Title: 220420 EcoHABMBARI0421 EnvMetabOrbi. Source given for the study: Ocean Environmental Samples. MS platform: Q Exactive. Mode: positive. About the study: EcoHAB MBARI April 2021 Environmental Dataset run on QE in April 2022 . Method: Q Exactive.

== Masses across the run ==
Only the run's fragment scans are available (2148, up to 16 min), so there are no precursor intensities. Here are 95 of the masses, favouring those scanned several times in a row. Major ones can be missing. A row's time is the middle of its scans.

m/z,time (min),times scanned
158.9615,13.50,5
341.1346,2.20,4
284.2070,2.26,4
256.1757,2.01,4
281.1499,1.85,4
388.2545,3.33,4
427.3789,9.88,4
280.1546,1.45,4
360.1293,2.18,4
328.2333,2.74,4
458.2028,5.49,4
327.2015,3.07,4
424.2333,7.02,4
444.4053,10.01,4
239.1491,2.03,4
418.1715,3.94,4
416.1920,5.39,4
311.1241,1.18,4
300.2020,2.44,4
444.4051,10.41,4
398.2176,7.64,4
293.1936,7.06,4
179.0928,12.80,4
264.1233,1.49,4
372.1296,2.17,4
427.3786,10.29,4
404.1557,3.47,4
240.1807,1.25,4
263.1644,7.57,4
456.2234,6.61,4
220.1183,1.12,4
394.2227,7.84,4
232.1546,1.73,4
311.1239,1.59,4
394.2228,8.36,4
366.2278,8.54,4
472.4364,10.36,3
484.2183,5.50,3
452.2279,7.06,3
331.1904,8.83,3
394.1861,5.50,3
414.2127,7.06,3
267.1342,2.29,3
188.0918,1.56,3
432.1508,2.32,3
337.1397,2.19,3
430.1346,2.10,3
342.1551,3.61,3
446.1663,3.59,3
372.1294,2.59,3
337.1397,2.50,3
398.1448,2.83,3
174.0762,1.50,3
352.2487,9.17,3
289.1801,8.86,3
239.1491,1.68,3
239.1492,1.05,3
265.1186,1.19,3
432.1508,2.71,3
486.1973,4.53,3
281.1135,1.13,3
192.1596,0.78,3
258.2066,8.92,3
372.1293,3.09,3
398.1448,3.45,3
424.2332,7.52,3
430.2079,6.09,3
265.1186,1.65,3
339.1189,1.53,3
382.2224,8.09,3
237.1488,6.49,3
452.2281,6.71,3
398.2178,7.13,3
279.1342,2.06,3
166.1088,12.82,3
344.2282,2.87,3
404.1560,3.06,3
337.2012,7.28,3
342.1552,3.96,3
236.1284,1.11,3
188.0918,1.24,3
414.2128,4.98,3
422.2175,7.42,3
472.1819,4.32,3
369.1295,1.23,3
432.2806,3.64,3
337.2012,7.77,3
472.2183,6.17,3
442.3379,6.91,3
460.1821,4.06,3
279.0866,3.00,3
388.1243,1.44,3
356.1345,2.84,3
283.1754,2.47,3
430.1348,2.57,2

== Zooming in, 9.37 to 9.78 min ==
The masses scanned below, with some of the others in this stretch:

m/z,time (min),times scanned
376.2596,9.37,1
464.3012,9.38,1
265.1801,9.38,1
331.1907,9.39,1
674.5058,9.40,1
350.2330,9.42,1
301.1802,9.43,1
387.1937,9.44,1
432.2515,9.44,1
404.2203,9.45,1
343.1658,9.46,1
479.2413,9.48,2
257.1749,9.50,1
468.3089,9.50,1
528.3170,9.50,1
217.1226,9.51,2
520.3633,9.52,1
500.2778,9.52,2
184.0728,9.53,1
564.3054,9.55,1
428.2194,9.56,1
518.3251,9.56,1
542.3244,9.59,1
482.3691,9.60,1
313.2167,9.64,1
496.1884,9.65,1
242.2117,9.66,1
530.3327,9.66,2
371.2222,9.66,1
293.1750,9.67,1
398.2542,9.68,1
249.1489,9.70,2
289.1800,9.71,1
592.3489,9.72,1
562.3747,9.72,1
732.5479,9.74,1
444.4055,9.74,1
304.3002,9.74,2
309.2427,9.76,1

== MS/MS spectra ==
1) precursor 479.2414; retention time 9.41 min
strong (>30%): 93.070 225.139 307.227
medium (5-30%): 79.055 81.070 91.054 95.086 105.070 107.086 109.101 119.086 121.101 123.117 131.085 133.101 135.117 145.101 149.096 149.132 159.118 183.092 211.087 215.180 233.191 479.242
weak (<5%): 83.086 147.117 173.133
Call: Probably LPG 16:3, C22H39O9P, as [M+H]+.
Peak assignments:
79.055: C6H7+
81.070: C6H9+
83.086: C6H11+
91.054: C7H7+
93.070: C7H9+
95.086: C7H11+
105.070: C8H9+
107.086: C8H11+
109.101: C8H13+
119.086: C9H11+
121.101: C9H13+
123.117: C9H15+
131.085: C10H11+
133.101: C10H13+
135.117: C10H15+
145.101: C11H13+
147.117: C11H15+
149.096: C10H13O+
149.132: C11H17+
159.118: C12H15+
173.133: C13H17+
215.180: C16H23+
233.191: C16H25O+
307.227: C19H31O3+ (loss of C3H9O6P)
479.242: C22H40O9P+ precursor

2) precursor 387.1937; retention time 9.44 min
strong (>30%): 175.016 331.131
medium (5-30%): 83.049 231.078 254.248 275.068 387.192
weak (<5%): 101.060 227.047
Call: Ion C21H27N2O5+, likely [M+H]+ of C21H26N2O5; structure open.

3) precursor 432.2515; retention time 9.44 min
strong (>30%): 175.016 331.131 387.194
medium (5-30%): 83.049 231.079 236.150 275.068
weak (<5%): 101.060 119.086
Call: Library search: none. Tentative formulas, best first: C21H39NO6P+, score 0.30. Mass differences fit C2H7N to 387.194. Small ions: 83.049 C5H7O+.

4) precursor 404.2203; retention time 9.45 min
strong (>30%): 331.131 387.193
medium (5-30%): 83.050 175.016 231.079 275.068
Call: Appears at about the same time as scan 2, and together they fit one molecule, C21H26N2O5, as [M+H]+ there and [M+NH4]+ here. Without that clue: Likely metal adduct ion.

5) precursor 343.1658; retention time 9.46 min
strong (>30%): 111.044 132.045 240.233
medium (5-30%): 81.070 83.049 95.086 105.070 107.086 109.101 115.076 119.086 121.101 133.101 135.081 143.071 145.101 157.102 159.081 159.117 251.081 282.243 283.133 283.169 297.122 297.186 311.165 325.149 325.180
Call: Ion C19H23N2O4+, likely [M+H]+ of C19H22N2O4; structure open. Likely class: Benzene and substituted derivatives. This scan alone may not settle the call.
Possible structures for C19H22N2O4 [M+H]+ (probability):
16% CCOC(=O)Nc1ccccc1Cc1ccccc1NC(=O)OCC
8% CCOC(=O)Nc1ccc(Cc2ccc(NC(=O)OCC)cc2)cc1
76% something else
Peak assignments:
81.070: C6H9+
83.049: C5H7O+
95.086: C7H11+
105.070: C8H9+
107.086: C8H11+
109.101: C8H13+
111.044: C6H7O2+
115.076: C6H11O2+
119.086: C9H11+
121.101: C9H13+
132.045: C8H6NO+
133.101: C10H13+
135.081: C9H11O+
143.071: C7H11O3+
145.101: C11H13+ (loss of C8H10N2O4)
157.102: C12H13+ (loss of C7H10N2O4)
159.081: C11H11O+ (loss of C8H12N2O3)
159.117: C12H15+ (loss of C7H8N2O4)
283.133: C18H19O3+ (loss of CH4N2O)

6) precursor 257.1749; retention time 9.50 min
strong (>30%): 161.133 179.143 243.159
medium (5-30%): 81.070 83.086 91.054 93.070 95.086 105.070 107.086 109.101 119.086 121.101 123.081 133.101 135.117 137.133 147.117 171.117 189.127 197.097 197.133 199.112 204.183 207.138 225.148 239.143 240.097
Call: A weak lead: FA 13:2;O2 methyl ester, C14H24O4, [M+H]+.
Peak assignments:
81.070: C6H9+ (loss of C8H16O4)
83.086: C6H11+ (loss of C8H14O4)
91.054: C7H7+
93.070: C7H9+ (loss of C7H16O4)
95.086: C7H11+ (loss of C7H14O4)
105.070: C8H9+
107.086: C8H11+ (loss of C6H14O4)
109.101: C8H13+ (loss of C6H12O4)
119.086: C9H11+
121.101: C9H13+ (loss of C5H12O4)
123.081: C8H11O+ (loss of C6H14O3)
133.101: C10H13+
135.117: C10H15+ (loss of C4H10O4)
137.133: C10H17+ (loss of C4H8O4)
147.117: C11H15+
161.133: C12H17+
171.117: C13H15+
179.143: C12H19O+ (loss of C2H6O3)
189.127: C13H17O+
207.138: C13H19O2+
225.148: C13H21O3+ (loss of CH4O)
243.159: C13H23O4+ (loss of CH2)

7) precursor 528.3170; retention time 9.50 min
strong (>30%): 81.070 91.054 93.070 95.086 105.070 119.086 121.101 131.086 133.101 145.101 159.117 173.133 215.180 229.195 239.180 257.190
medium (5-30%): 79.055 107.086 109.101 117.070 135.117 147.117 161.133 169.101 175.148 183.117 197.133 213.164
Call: Ion formula probably C27H46NO9+.
Peak assignments:
79.055: C6H7+
81.070: C6H9+
91.054: C7H7+
93.070: C7H9+
95.086: C7H11+
105.070: C8H9+
107.086: C8H11+
109.101: C8H13+
117.070: C9H9+
119.086: C9H11+
121.101: C9H13+
131.086: C10H11+
133.101: C10H13+
135.117: C10H15+
145.101: C11H13+
147.117: C11H15+
159.117: C12H15+
161.133: C12H17+
169.101: C13H13+
173.133: C13H17+
175.148: C13H19+
183.117: C14H15+
197.133: C15H17+
213.164: C16H21+
215.180: C16H23+
229.195: C17H25+
239.180: C18H23+
257.190: C18H25O+

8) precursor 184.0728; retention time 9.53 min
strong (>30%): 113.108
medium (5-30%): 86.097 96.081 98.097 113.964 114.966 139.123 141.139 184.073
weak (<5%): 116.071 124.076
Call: Ion formula C5H15NO4P+; adduct and structure open. Possibly formed in the source. Much of the strong signal is not assigned to this ion.

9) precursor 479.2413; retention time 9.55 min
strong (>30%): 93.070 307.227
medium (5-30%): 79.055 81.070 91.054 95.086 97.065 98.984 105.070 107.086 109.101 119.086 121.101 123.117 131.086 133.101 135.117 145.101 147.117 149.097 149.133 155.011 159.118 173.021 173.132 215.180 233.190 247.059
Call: Probably LPG 16:3, C22H39O9P, as [M+H]+.
Peak assignments:
79.055: C6H7+
81.070: C6H9+
91.054: C7H7+
93.070: C7H9+
95.086: C7H11+
97.065: C6H9O+
98.984: H4O4P+
105.070: C8H9+
107.086: C8H11+
109.101: C8H13+
119.086: C9H11+
121.101: C9H13+
123.117: C9H15+
131.086: C10H11+
133.101: C10H13+
135.117: C10H15+
145.101: C11H13+
147.117: C11H15+
149.097: C10H13O+
149.133: C11H17+
155.011: C3H8O5P+
159.118: C12H15+
173.021: C3H10O6P+
173.132: C13H17+
215.180: C16H23+
233.190: C16H25O+
247.059: C6H16O8P+
307.227: C19H31O3+ (loss of C3H9O6P)

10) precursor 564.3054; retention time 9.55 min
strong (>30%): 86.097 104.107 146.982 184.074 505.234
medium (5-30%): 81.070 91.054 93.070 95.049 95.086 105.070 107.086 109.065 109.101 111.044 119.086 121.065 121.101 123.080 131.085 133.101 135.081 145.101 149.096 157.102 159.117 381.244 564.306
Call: A weak lead: LPC 20:5, C28H48NO7P, [M+Na]+.
Peak assignments:
81.070: C6H9+
86.097: C5H12N+
91.054: C7H7+
93.070: C7H9+
95.049: C6H7O+
95.086: C7H11+
104.107: C5H14NO+
105.070: C8H9+
107.086: C8H11+
109.065: C7H9O+
109.101: C8H13+
111.044: C6H7O2+
119.086: C9H11+
121.065: C8H9O+
121.101: C9H13+
123.080: C8H11O+
131.085: C10H11+
133.101: C10H13+
135.081: C9H11O+
145.101: C11H13+
146.982: C2H5NaO4P+
149.096: C10H13O+
157.102: C12H13+
159.117: C12H15+
381.244: C25H33O3+
505.234: C25H39NaO7P+ (loss of C3H9N)
564.306: C28H48NNaO7P+ precursor

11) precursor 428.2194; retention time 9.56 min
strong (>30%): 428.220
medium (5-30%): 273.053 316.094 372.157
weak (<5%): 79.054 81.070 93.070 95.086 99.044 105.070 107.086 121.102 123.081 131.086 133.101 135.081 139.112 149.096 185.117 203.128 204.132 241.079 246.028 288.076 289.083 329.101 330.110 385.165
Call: Likely metal adduct ion.

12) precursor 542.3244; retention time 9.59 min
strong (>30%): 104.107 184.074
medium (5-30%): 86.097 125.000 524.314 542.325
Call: Comes out with scan 10, and the two masses fit one molecule, C28H48NO7P, as [M+Na]+ there and [M+H]+ here. LPC 20:5, C28H48NO7P, [M+H]+; lysophosphatidylcholine by its class-specific fragments.
Peak assignments:
86.097: C5H12N+
104.107: C5H14NO+
125.000: C2H6O4P+
184.074: C5H15NO4P+
524.314: C28H47NO6P+ (loss of H2O)
542.325: C28H49NO7P+ precursor

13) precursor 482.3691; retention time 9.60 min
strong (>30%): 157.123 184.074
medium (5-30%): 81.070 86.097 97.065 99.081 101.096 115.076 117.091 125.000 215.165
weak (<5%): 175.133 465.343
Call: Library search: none. Formula: undetermined. Small ions: 157.123 C9H17O2+, 117.091 C6H13O2+, 115.076 C6H11O2+, 101.096 C6H13O+, 99.081 C6H11O+, 97.065 C6H9O+, 86.097 C5H12N+, 81.070 C6H9+.

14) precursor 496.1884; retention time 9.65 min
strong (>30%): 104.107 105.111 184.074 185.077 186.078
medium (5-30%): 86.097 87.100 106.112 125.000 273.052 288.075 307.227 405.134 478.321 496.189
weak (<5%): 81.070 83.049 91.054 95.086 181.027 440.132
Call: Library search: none. Formula: undetermined. Small ions: 104.107 C5H14NO+, 86.097 C5H12N+. Commonly read as 104.107 (choline), though other structures fit.

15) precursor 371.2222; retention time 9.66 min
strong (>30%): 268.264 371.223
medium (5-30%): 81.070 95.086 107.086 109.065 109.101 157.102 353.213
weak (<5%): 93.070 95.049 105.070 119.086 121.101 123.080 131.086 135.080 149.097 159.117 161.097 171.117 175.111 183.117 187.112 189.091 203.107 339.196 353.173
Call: Ion formula C23H31O4+; adduct and structure open.

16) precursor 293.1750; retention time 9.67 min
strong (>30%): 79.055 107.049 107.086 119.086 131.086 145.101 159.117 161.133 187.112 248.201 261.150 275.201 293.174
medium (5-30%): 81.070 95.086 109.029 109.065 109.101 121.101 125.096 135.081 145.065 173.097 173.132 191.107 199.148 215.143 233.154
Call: Ion formula C17H25O4+; adduct and structure open.
Peak assignments:
79.055: C6H7+
81.070: C6H9+
95.086: C7H11+ (loss of C10H14O4)
107.049: C7H7O+ (loss of C10H18O3)
107.086: C8H11+ (loss of C9H14O4)
109.029: C6H5O2+ (loss of C11H20O2)
109.065: C7H9O+ (loss of C10H16O3)
109.101: C8H13+ (loss of C9H12O4)
119.086: C9H11+ (loss of C8H14O4)
121.101: C9H13+ (loss of C8H12O4)
125.096: C8H13O+ (loss of C9H12O3)
131.086: C10H11+ (loss of C7H14O4)
135.081: C9H11O+ (loss of C8H14O3)
145.065: C10H9O+ (loss of C7H16O3)
145.101: C11H13+ (loss of C6H12O4)
159.117: C12H15+ (loss of C5H10O4)
161.133: C12H17+ (loss of C5H8O4)
173.097: C12H13O+ (loss of C5H12O3)
173.132: C13H17+ (loss of C4H8O4)
187.112: C13H15O+ (loss of C4H10O3)
191.107: C12H15O2+ (loss of C5H10O2)
199.148: C15H19+ (loss of C2H6O4)
215.143: C15H19O+ (loss of C2H6O3)
233.154: C15H21O2+ (loss of C2H4O2)
261.150: C16H21O3+ (loss of CH4O)
293.174: C17H25O4+ precursor

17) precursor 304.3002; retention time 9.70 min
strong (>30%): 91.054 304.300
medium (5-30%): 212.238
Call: [M]+ of C21H38N: Benzododecinium, CCCCCCCCCCCC[N+](C)(C)Cc1ccccc1, or an isomer much like it. Likely class: Benzene and substituted derivatives.
Peak assignments:
91.054: C7H7+
212.238: C14H30N+ (loss of C7H8)
304.300: C21H38N+ precursor

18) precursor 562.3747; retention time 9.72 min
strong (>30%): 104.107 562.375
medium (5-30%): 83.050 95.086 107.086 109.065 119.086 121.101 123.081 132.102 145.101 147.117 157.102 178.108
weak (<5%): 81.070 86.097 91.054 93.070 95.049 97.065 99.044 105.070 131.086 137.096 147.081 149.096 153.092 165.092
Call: Tentatively LDGCC 22:6, CCC=CCC=CCC=CCC=CCC=CCC=CCCC(=O)OCC(O)COC(OCC[N+](C)(C)C)C(=O)[O-] or a related isomer (C32H51NO7, [M+H]+).
Peak assignments:
81.070: C6H9+
83.050: C5H7O+
86.097: C5H12N+
91.054: C7H7+
93.070: C7H9+
95.049: C6H7O+
95.086: C7H11+
97.065: C6H9O+
99.044: C5H7O2+
104.107: C5H14NO+
105.070: C8H9+
107.086: C8H11+
109.065: C7H9O+
119.086: C9H11+
121.101: C9H13+
123.081: C8H11O+
131.086: C10H11+
132.102: C6H14NO2+
137.096: C9H13O+
145.101: C11H13+
147.081: C10H11O+
147.117: C11H15+
149.096: C10H13O+
153.092: C9H13O2+
157.102: C12H13+
178.108: C7H16NO4+
562.375: C32H52NO7+ precursor

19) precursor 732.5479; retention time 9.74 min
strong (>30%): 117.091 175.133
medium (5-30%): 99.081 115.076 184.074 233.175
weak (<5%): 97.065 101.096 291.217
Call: [M+NH4]+ of C36H74O13, probably PPG (12), CC(O)COC(C)COC(C)COC(C)COC(C)COC(C)COC(C)COC(C)COC(C)COC(C)COC(C)COC(C)CO. Likely class: Organooxygen compounds.
Possible structures for C36H74O13 [M+NH4]+ (probability):
89% PPG (12), CC(O)COC(C)COC(C)COC(C)COC(C)COC(C)COC(C)COC(C)COC(C)COC(C)COC(C)COC(C)CO
11% something else
Peak assignments:
97.065: C6H9O+
99.081: C6H11O+
101.096: C6H13O+
115.076: C6H11O2+
117.091: C6H13O2+
175.133: C9H19O3+
233.175: C12H25O4+
291.217: C15H31O5+

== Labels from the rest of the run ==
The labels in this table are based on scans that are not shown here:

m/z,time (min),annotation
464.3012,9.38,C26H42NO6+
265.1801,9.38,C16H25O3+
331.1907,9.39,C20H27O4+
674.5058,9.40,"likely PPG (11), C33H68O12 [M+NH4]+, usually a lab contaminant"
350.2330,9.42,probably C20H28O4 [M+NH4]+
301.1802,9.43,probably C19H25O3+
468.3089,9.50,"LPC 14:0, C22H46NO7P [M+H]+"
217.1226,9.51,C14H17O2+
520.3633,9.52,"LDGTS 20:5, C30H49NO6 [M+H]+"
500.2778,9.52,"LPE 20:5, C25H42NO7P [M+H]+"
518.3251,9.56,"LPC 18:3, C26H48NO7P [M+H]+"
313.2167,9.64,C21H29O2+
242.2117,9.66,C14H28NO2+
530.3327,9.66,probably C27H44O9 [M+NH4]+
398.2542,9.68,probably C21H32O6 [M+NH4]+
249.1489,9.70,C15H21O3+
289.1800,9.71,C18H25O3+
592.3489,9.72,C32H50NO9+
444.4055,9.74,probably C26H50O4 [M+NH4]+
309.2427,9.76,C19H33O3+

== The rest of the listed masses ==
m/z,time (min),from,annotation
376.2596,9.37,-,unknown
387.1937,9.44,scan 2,probably C21H26N2O5 [M+H]+
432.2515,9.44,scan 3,unknown
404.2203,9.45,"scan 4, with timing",probably [M+NH4]+ of the molecule that gives 387.1937 (C21H26N2O5)
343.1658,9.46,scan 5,probably C19H22N2O4 [M+H]+
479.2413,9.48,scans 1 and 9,"likely LPG 16:3, C22H39O9P [M+H]+"
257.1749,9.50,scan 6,"tentatively FA 13:2;O2 methyl ester, C14H24O4 [M+H]+"
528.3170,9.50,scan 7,tentatively C27H46NO9+
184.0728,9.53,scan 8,probably C5H15NO4P+ (the spectrum may be mixed)
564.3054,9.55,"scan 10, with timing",probably [M+Na]+ of the molecule that gives 542.3244 (LPC 20:5)
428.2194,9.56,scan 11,probably a metal adduct ion
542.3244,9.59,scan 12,"LPC 20:5, C28H48NO7P [M+H]+"
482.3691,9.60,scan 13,unknown
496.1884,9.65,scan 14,unknown
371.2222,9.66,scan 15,probably C23H31O4+
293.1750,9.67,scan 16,C17H25O4+
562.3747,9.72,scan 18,"tentatively LDGCC 22:6 or an isomer, C32H51NO7 [M+H]+"
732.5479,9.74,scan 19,"likely PPG (12), C36H74O13 [M+NH4]+, usually a lab contaminant"
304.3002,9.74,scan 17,"Benzododecinium or an isomer, C21H38N [M]+, usually a lab contaminant"

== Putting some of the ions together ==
- At 9.44 min, 2 masses probably come from one molecule, C21H26N2O5: 387.1937 [M+H]+ and 404.2203 [M+NH4]+.
- At 9.59 min, 2 masses probably come from one molecule, LPC 20:5 (C28H48NO7P): 542.3244 [M+H]+ and 564.3054 [M+Na]+.